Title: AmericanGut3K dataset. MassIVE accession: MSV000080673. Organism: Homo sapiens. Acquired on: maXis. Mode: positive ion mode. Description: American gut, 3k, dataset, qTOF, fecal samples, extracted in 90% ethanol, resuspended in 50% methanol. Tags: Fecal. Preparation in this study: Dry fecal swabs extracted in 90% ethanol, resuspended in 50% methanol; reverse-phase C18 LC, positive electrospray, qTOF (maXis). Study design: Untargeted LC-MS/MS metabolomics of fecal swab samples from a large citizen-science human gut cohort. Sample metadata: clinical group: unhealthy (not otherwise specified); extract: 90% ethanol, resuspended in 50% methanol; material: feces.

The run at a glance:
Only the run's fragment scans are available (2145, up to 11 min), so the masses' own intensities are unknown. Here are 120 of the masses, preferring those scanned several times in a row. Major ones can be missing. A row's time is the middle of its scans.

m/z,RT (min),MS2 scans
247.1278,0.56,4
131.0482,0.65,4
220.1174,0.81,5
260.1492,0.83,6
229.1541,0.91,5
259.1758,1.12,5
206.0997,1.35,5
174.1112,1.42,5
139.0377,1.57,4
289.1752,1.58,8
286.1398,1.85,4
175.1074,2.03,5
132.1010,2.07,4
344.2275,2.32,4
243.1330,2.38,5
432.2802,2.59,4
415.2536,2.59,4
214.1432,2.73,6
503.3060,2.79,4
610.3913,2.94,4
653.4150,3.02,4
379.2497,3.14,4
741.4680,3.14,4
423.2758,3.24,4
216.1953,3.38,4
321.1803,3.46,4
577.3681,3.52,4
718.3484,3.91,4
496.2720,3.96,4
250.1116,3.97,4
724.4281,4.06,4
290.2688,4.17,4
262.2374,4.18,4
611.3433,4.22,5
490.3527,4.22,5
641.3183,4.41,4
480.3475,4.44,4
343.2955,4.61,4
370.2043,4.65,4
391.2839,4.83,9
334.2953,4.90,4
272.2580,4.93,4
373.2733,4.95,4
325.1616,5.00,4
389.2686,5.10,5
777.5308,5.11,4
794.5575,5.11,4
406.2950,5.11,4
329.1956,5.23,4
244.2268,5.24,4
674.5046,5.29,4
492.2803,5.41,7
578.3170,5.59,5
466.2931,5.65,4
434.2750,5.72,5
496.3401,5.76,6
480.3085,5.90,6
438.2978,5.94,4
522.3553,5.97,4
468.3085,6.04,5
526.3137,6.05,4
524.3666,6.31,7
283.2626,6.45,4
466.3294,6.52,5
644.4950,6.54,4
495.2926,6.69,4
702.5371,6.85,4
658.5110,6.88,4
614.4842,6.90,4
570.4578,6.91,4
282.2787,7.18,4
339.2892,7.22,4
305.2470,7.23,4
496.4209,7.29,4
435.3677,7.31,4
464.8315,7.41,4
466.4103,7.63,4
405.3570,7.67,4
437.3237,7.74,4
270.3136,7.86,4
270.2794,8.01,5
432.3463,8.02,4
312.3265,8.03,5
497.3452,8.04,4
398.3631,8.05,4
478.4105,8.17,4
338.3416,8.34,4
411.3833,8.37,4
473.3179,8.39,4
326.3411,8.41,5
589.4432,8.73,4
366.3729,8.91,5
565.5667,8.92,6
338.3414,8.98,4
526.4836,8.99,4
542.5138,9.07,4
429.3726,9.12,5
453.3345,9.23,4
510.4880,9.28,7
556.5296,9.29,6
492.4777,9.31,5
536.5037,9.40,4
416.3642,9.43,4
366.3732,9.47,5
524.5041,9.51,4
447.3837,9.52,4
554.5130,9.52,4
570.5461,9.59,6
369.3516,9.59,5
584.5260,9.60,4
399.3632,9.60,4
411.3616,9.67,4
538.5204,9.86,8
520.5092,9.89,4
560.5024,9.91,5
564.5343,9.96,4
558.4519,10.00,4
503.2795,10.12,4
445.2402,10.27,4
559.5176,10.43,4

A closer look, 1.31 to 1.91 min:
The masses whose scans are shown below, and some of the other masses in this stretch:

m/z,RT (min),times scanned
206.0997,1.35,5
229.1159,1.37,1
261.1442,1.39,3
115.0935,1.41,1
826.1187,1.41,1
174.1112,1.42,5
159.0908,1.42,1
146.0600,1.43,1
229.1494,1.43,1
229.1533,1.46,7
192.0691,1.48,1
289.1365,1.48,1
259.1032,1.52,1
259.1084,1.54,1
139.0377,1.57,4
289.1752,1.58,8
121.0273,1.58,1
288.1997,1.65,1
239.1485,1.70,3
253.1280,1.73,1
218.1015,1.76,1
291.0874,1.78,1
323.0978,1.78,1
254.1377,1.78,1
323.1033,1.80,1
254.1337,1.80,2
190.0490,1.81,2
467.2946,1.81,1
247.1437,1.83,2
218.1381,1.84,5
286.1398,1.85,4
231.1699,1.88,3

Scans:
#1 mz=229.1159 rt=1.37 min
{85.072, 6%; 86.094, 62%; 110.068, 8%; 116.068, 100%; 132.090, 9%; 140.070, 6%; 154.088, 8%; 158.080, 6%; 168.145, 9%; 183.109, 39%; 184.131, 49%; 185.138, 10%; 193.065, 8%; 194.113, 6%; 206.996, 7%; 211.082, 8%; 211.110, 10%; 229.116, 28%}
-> Precursor loses CH2O2 to 183.109. By mass alone: 140.070 C7H10NO2+.

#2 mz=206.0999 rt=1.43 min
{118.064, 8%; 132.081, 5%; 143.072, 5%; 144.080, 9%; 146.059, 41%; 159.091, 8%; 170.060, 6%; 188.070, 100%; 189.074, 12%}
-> By mass alone: 144.080 C10H10N+, 118.064 C8H8N+.

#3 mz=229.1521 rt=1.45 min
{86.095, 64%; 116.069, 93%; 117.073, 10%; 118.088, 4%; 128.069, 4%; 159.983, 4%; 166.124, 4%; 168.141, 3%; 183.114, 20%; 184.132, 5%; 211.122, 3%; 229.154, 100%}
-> By mass alone: 116.069 C5H10NO2+, 86.095 C5H12N+. Commonly read as 86.095 (leucine or isoleucine immonium), though other structures fit.

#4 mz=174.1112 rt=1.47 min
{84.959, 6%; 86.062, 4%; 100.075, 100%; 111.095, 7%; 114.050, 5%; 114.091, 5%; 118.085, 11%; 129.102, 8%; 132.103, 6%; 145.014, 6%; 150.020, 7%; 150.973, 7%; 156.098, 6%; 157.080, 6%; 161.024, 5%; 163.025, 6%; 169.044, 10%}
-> Ion formula probably C8H16NO3+. A better scan would help confirm this.
Assigned peaks:
- 118.085: C5H12NO2+ loss of C3H4O
- 114.091: C6H12NO+ loss of C2H4O2
- 100.075: C5H10NO+ loss of C3H6O2

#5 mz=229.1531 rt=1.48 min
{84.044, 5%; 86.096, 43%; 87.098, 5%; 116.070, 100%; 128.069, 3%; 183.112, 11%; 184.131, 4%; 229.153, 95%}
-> Ion formula probably C11H21N2O3+. Class: Carboxylic acids and derivatives.
Possible structures for C11H20N2O3 [M+H]+ (probability):
- 20% H-Ile-Pro-OH, CCC(C)C(N)C(=O)N1CCCC1C(=O)O
- 4% Leucylproline, CC(C)CC(N)C(=O)N1CCCC1C(=O)O
- 76% not listed
Assigned peaks:
- 229.153: C11H21N2O3+ (precursor)
- 183.112: C9H15N2O2+ loss of C2H6O
- 116.070: C5H10NO2+
- 86.096: C5H12N+
- 84.044: C4H6NO+

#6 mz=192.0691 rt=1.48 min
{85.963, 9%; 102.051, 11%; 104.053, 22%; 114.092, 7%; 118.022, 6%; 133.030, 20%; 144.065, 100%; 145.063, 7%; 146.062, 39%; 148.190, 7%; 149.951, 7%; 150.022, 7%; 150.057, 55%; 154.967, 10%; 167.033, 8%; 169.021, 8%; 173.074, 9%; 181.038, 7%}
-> Ion formula probably C7H14NO3S+. Another ion of the same compound would help confirm this.
Assigned peaks:
- 150.057: C5H12NO2S+ loss of C2H2O
- 150.022: C4H8NO3S+ loss of C3H6
- 146.062: C6H12NOS+ loss of CH2O2
- 144.065: C6H10NO3+ loss of CH4S
- 133.030: C5H9O2S+ loss of C2H5NO
- 104.053: C4H10NS+ loss of C3H4O3

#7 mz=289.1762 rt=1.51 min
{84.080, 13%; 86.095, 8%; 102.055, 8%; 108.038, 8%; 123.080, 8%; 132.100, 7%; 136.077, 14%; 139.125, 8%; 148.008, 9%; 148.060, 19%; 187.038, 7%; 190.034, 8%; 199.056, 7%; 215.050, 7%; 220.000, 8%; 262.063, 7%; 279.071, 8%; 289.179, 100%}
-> By mass alone: 102.055 C4H8NO2+, 86.095 C5H12N+, 84.080 C5H10N+. Commonly read as 86.095 (leucine or isoleucine immonium), 84.080 (lysine or pipecolate immonium), though other structures fit.

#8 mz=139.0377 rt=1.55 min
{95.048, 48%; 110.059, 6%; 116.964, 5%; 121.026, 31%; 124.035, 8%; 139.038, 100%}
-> Precursor loses H2O to 121.026, CO2 to 95.048.

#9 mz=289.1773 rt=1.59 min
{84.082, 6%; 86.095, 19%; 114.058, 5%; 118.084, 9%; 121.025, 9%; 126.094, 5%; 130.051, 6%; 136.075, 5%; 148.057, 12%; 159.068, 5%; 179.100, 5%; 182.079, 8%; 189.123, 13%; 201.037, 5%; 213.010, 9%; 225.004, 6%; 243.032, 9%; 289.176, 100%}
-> By mass alone: 86.095 C5H12N+. Commonly read as 86.095 (leucine or isoleucine immonium), though other structures fit.

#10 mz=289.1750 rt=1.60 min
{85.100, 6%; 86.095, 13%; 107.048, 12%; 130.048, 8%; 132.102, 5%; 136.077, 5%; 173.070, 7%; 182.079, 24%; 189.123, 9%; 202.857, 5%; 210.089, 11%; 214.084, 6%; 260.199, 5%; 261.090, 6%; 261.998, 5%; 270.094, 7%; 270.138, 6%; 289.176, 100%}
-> Precursor loses C8H13NO5 to 86.095. By mass alone: 86.095 C5H12N+, 85.100 C6H13+. Commonly read as 86.095 (leucine or isoleucine immonium), though other structures fit. Ranked ion formulas (unconfirmed): C13H25N2O5+ 0.10.

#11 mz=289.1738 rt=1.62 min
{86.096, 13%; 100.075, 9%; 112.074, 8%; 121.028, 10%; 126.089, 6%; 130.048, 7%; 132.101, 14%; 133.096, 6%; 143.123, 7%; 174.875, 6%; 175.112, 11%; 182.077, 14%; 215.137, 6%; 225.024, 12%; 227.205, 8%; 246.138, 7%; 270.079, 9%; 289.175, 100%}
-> By mass alone: 133.096 C5H13N2O2+, 86.096 C5H12N+. Commonly read as 86.096 (leucine or isoleucine immonium), though other structures fit.

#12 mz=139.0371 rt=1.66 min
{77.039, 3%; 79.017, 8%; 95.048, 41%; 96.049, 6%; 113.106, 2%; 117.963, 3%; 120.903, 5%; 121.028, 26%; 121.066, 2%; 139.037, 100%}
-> Ion formula probably C7H7O3+.
Possible structures for C7H6O3 [M+H]+ (probability):
- 13% 4-Hydroxybenzoic acid, O=C(O)c1ccc(O)cc1
- 4% Salicylic acid, O=C(O)c1ccccc1O
- 3% 3-hydroxybenzoic acid, O=C(O)c1cccc(O)c1
- 3% 1,3-dioxaspiro[3.5]nona-6,7-dien-2-one, O=C1OC2(CC=C=CC2)O1
- 77% not listed
Assigned peaks:
- 139.037: C7H7O3+ (precursor)
- 121.028: C7H5O2+ loss of H2O
- 95.048: C6H7O+ loss of CO2
- 79.017: C5H3O+ loss of C2H4O2
- 77.039: C6H5+ loss of CH2O3

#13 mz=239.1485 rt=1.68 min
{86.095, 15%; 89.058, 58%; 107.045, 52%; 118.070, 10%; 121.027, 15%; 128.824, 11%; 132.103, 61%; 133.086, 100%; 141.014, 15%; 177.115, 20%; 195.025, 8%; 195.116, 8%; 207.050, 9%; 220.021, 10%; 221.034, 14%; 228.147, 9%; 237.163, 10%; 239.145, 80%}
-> By mass alone: 133.086 C6H13O3+, 89.058 C4H9O2+, 86.095 C5H12N+. Commonly read as 133.086 (polyethylene glycol unit), 89.058 (polyethylene glycol unit), 86.095 (leucine or isoleucine immonium), though other structures fit.

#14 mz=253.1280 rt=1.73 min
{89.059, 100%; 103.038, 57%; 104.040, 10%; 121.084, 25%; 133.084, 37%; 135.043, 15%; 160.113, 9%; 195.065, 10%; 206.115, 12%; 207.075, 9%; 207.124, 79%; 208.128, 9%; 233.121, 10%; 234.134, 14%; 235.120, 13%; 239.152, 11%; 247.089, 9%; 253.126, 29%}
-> Likely formula C10H20O7 ([M+H]+, ion C10H21O7+).
Possible structures for C10H20O7 [M+H]+ (probability):
- 38% O=C(CO)OCCOCCOCCOCCO
- 7% CC(=O)OC(O)COCCOCCOCCO
- 55% not listed
Assigned peaks:
- 253.126: C10H21O7+ (precursor)
- 135.043: C8H7O2+
- 133.084: C6H13O3+
- 103.038: C4H7O3+
- 89.059: C4H9O2+

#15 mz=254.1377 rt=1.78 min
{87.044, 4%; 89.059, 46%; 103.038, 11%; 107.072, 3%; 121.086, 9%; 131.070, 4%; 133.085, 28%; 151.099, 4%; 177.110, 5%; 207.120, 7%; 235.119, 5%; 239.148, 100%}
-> By mass alone: 121.086 C5H13O3+, 103.038 C4H7O3+, 89.059 C4H9O2+. Commonly read as 89.059 (polyethylene glycol unit), though other structures fit.

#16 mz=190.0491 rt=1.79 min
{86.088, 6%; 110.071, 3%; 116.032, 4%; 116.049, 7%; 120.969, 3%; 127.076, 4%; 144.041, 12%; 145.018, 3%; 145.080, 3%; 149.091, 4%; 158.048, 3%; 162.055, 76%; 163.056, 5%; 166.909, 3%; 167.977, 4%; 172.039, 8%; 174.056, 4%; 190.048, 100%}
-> [M+H]+ of C10H7NO3; best candidate, uncertain: Kynurenic acid, O=C(O)c1cc(=O)c2ccccc2[nH]1. A better scan would help confirm this.
Possible structures for C10H7NO3 [M+H]+ (probability):
- 53% Kynurenic acid, O=C(O)c1cc(=O)c2ccccc2[nH]1
- 10% 8-hydroxy-2-quinolinecarboxylic acid, O=C(O)c1ccc2cccc(O)c2n1
- 37% not listed
Assigned peaks:
- 190.048: C10H8NO3+ (precursor)
- 172.039: C10H6NO2+ loss of H2O
- 162.055: C9H8NO2+ loss of CO
- 116.049: C8H6N+ loss of C2H2O3

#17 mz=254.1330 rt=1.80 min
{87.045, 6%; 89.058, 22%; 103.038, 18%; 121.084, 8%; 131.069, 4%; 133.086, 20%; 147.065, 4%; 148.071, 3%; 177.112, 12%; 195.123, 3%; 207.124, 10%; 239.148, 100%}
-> By mass alone: 103.038 C4H7O3+.

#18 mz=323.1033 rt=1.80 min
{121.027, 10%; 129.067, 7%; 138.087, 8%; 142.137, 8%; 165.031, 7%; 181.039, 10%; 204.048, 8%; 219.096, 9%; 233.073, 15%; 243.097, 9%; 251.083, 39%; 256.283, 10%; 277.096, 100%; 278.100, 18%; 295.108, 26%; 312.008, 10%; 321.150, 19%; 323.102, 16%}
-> Likely formula C18H14N2O4 ([M+H]+, ion C18H15N2O4+). A better scan would help confirm this.
Assigned peaks:
- 323.102: C18H15N2O4+ (precursor)
- 295.108: C17H15N2O3+ loss of CO
- 277.096: C17H13N2O2+ loss of CH2O2
- 121.027: C7H5O2+

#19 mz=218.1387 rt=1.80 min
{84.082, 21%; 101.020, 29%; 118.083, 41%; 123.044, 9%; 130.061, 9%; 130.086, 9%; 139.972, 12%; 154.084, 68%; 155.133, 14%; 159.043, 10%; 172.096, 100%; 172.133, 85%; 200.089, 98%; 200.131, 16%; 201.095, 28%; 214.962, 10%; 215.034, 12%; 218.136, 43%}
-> Composition C10H20NO4+; not identified further.

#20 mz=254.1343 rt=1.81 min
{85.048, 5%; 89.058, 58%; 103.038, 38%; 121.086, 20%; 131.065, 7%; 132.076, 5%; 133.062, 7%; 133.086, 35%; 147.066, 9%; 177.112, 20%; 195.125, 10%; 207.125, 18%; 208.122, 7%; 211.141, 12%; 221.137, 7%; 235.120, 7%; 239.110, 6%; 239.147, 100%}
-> By mass alone: 133.086 C6H13O3+, 103.038 C4H7O3+, 89.058 C4H9O2+. Commonly read as 133.086 (polyethylene glycol unit), 89.058 (polyethylene glycol unit), though other structures fit.

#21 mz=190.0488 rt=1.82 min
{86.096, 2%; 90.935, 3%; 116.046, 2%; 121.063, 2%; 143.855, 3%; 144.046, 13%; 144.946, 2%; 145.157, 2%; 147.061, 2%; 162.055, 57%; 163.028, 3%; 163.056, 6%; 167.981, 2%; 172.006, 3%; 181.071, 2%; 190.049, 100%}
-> Likely formula C10H7NO3 ([M+H]+, ion C10H8NO3+). A better scan would help confirm this.
Possible structures for C10H7NO3 [M+H]+ (probability):
- 23% Kynurenic acid, O=C(O)c1cc(=O)c2ccccc2[nH]1
- 6% 8-hydroxy-2-quinolinecarboxylic acid, O=C(O)c1ccc2cccc(O)c2n1
- 71% not listed
Assigned peaks:
- 190.049: C10H8NO3+ (precursor)
- 162.055: C9H8NO2+ loss of CO

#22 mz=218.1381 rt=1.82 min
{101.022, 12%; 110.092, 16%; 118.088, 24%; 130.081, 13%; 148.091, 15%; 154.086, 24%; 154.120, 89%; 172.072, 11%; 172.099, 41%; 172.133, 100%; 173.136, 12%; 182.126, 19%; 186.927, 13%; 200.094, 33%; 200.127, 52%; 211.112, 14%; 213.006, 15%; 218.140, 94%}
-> Precursor loses H2O to 200.127, CH2O2 + H2O to 154.120. By mass alone: 172.133 C9H18NO2+, 101.022 C4H5O3+.

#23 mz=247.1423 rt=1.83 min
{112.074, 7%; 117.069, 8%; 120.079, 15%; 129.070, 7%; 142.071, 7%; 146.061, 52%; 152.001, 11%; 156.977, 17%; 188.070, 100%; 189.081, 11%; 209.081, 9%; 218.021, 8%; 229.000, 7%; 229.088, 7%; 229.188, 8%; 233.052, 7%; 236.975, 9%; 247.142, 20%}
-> Composition C14H19N2O2+; not identified further. A better scan would help confirm this.
Assigned peaks:
- 247.142: C14H19N2O2+ (precursor)
- 188.070: C11H10NO2+ loss of C3H9N
- 120.079: C8H10N+
- 117.069: C9H9+

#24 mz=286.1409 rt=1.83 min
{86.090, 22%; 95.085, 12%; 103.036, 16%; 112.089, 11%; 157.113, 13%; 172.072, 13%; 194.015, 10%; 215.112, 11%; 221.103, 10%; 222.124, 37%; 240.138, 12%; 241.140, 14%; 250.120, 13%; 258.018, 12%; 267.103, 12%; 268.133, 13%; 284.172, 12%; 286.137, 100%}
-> Precursor loses CH2O2 + H2O to 222.124. By mass alone: 95.085 C7H11+.

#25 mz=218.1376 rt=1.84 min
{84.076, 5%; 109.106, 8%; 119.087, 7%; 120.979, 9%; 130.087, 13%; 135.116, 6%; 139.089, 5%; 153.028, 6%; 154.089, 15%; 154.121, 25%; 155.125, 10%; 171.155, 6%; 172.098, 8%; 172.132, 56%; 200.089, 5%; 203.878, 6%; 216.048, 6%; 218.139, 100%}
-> Composition C10H20NO4+; not identified further.

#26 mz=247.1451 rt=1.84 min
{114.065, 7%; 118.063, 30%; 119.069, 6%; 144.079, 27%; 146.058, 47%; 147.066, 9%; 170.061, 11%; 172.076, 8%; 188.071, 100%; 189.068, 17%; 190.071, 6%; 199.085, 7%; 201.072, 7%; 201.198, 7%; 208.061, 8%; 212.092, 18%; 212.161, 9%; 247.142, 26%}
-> Composition C14H19N2O2+; not identified further. A better scan would help confirm this.

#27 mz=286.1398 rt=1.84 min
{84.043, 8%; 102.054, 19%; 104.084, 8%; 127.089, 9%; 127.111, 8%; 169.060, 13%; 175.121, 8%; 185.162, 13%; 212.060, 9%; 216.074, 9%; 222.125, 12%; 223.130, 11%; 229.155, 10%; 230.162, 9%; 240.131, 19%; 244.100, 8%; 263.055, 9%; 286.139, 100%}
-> Ion formula probably C12H20N3O5+. Another ion of the same compound would help confirm this.

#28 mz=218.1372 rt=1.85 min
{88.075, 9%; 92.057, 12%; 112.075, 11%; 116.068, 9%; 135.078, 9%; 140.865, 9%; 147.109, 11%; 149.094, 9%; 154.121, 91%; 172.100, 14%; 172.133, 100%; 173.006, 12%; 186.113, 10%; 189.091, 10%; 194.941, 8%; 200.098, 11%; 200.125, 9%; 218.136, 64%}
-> Ion formula probably C10H20NO4+. Class: Carboxylic acids and derivatives.
Assigned peaks:
- 218.136: C10H20NO4+ (precursor)
- 172.133: C9H18NO2+ loss of CH2O2
- 154.121: C9H16NO+ loss of CH2O2 + H2O
- 112.075: C6H10NO+
- 88.075: C4H10NO+

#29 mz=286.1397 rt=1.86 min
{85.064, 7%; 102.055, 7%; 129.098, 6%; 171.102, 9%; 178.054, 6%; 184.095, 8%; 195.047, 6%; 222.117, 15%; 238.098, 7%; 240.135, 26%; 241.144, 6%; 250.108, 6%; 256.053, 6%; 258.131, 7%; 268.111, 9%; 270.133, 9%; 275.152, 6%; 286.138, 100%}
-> Ion formula probably C12H20N3O5+. Another ion of the same compound would help confirm this.

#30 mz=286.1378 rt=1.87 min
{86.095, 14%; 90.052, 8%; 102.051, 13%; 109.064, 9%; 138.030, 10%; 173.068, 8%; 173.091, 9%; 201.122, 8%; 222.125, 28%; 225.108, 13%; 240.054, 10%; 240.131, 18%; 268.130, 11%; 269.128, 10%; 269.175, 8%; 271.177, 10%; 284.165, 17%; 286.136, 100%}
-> Precursor loses CH2O2 to 240.131. By mass alone: 86.095 C5H12N+. Commonly read as 86.095 (leucine or isoleucine immonium), though other structures fit.

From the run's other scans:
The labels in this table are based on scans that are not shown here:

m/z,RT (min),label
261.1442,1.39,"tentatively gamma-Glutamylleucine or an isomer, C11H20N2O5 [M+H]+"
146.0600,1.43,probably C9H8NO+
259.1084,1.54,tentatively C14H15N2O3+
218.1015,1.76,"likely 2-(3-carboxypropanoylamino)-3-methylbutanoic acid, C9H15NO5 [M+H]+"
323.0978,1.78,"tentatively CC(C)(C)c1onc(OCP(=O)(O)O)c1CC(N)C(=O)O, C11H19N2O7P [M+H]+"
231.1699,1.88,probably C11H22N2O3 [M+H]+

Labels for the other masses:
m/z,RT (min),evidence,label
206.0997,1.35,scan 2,unknown
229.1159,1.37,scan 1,unknown
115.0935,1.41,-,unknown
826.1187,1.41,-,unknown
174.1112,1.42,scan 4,tentatively C8H16NO3+
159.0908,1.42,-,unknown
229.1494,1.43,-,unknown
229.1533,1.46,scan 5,tentatively C11H21N2O3+
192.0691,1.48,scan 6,tentatively C7H14NO3S+
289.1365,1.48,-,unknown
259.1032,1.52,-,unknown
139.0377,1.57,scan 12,tentatively C7H7O3+
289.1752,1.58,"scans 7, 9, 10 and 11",unknown
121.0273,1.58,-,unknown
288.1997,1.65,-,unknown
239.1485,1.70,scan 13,unknown
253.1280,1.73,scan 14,probably C10H20O7 [M+H]+
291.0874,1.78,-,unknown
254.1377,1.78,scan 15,unknown
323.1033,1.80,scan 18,probably C18H14N2O4 [M+H]+
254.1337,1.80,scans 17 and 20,unknown
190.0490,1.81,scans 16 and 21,"tentatively Kynurenic acid, C10H7NO3 [M+H]+"
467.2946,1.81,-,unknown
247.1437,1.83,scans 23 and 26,probably C14H19N2O2+
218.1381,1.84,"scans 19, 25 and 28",probably C10H20NO4+
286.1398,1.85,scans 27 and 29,tentatively C12H20N3O5+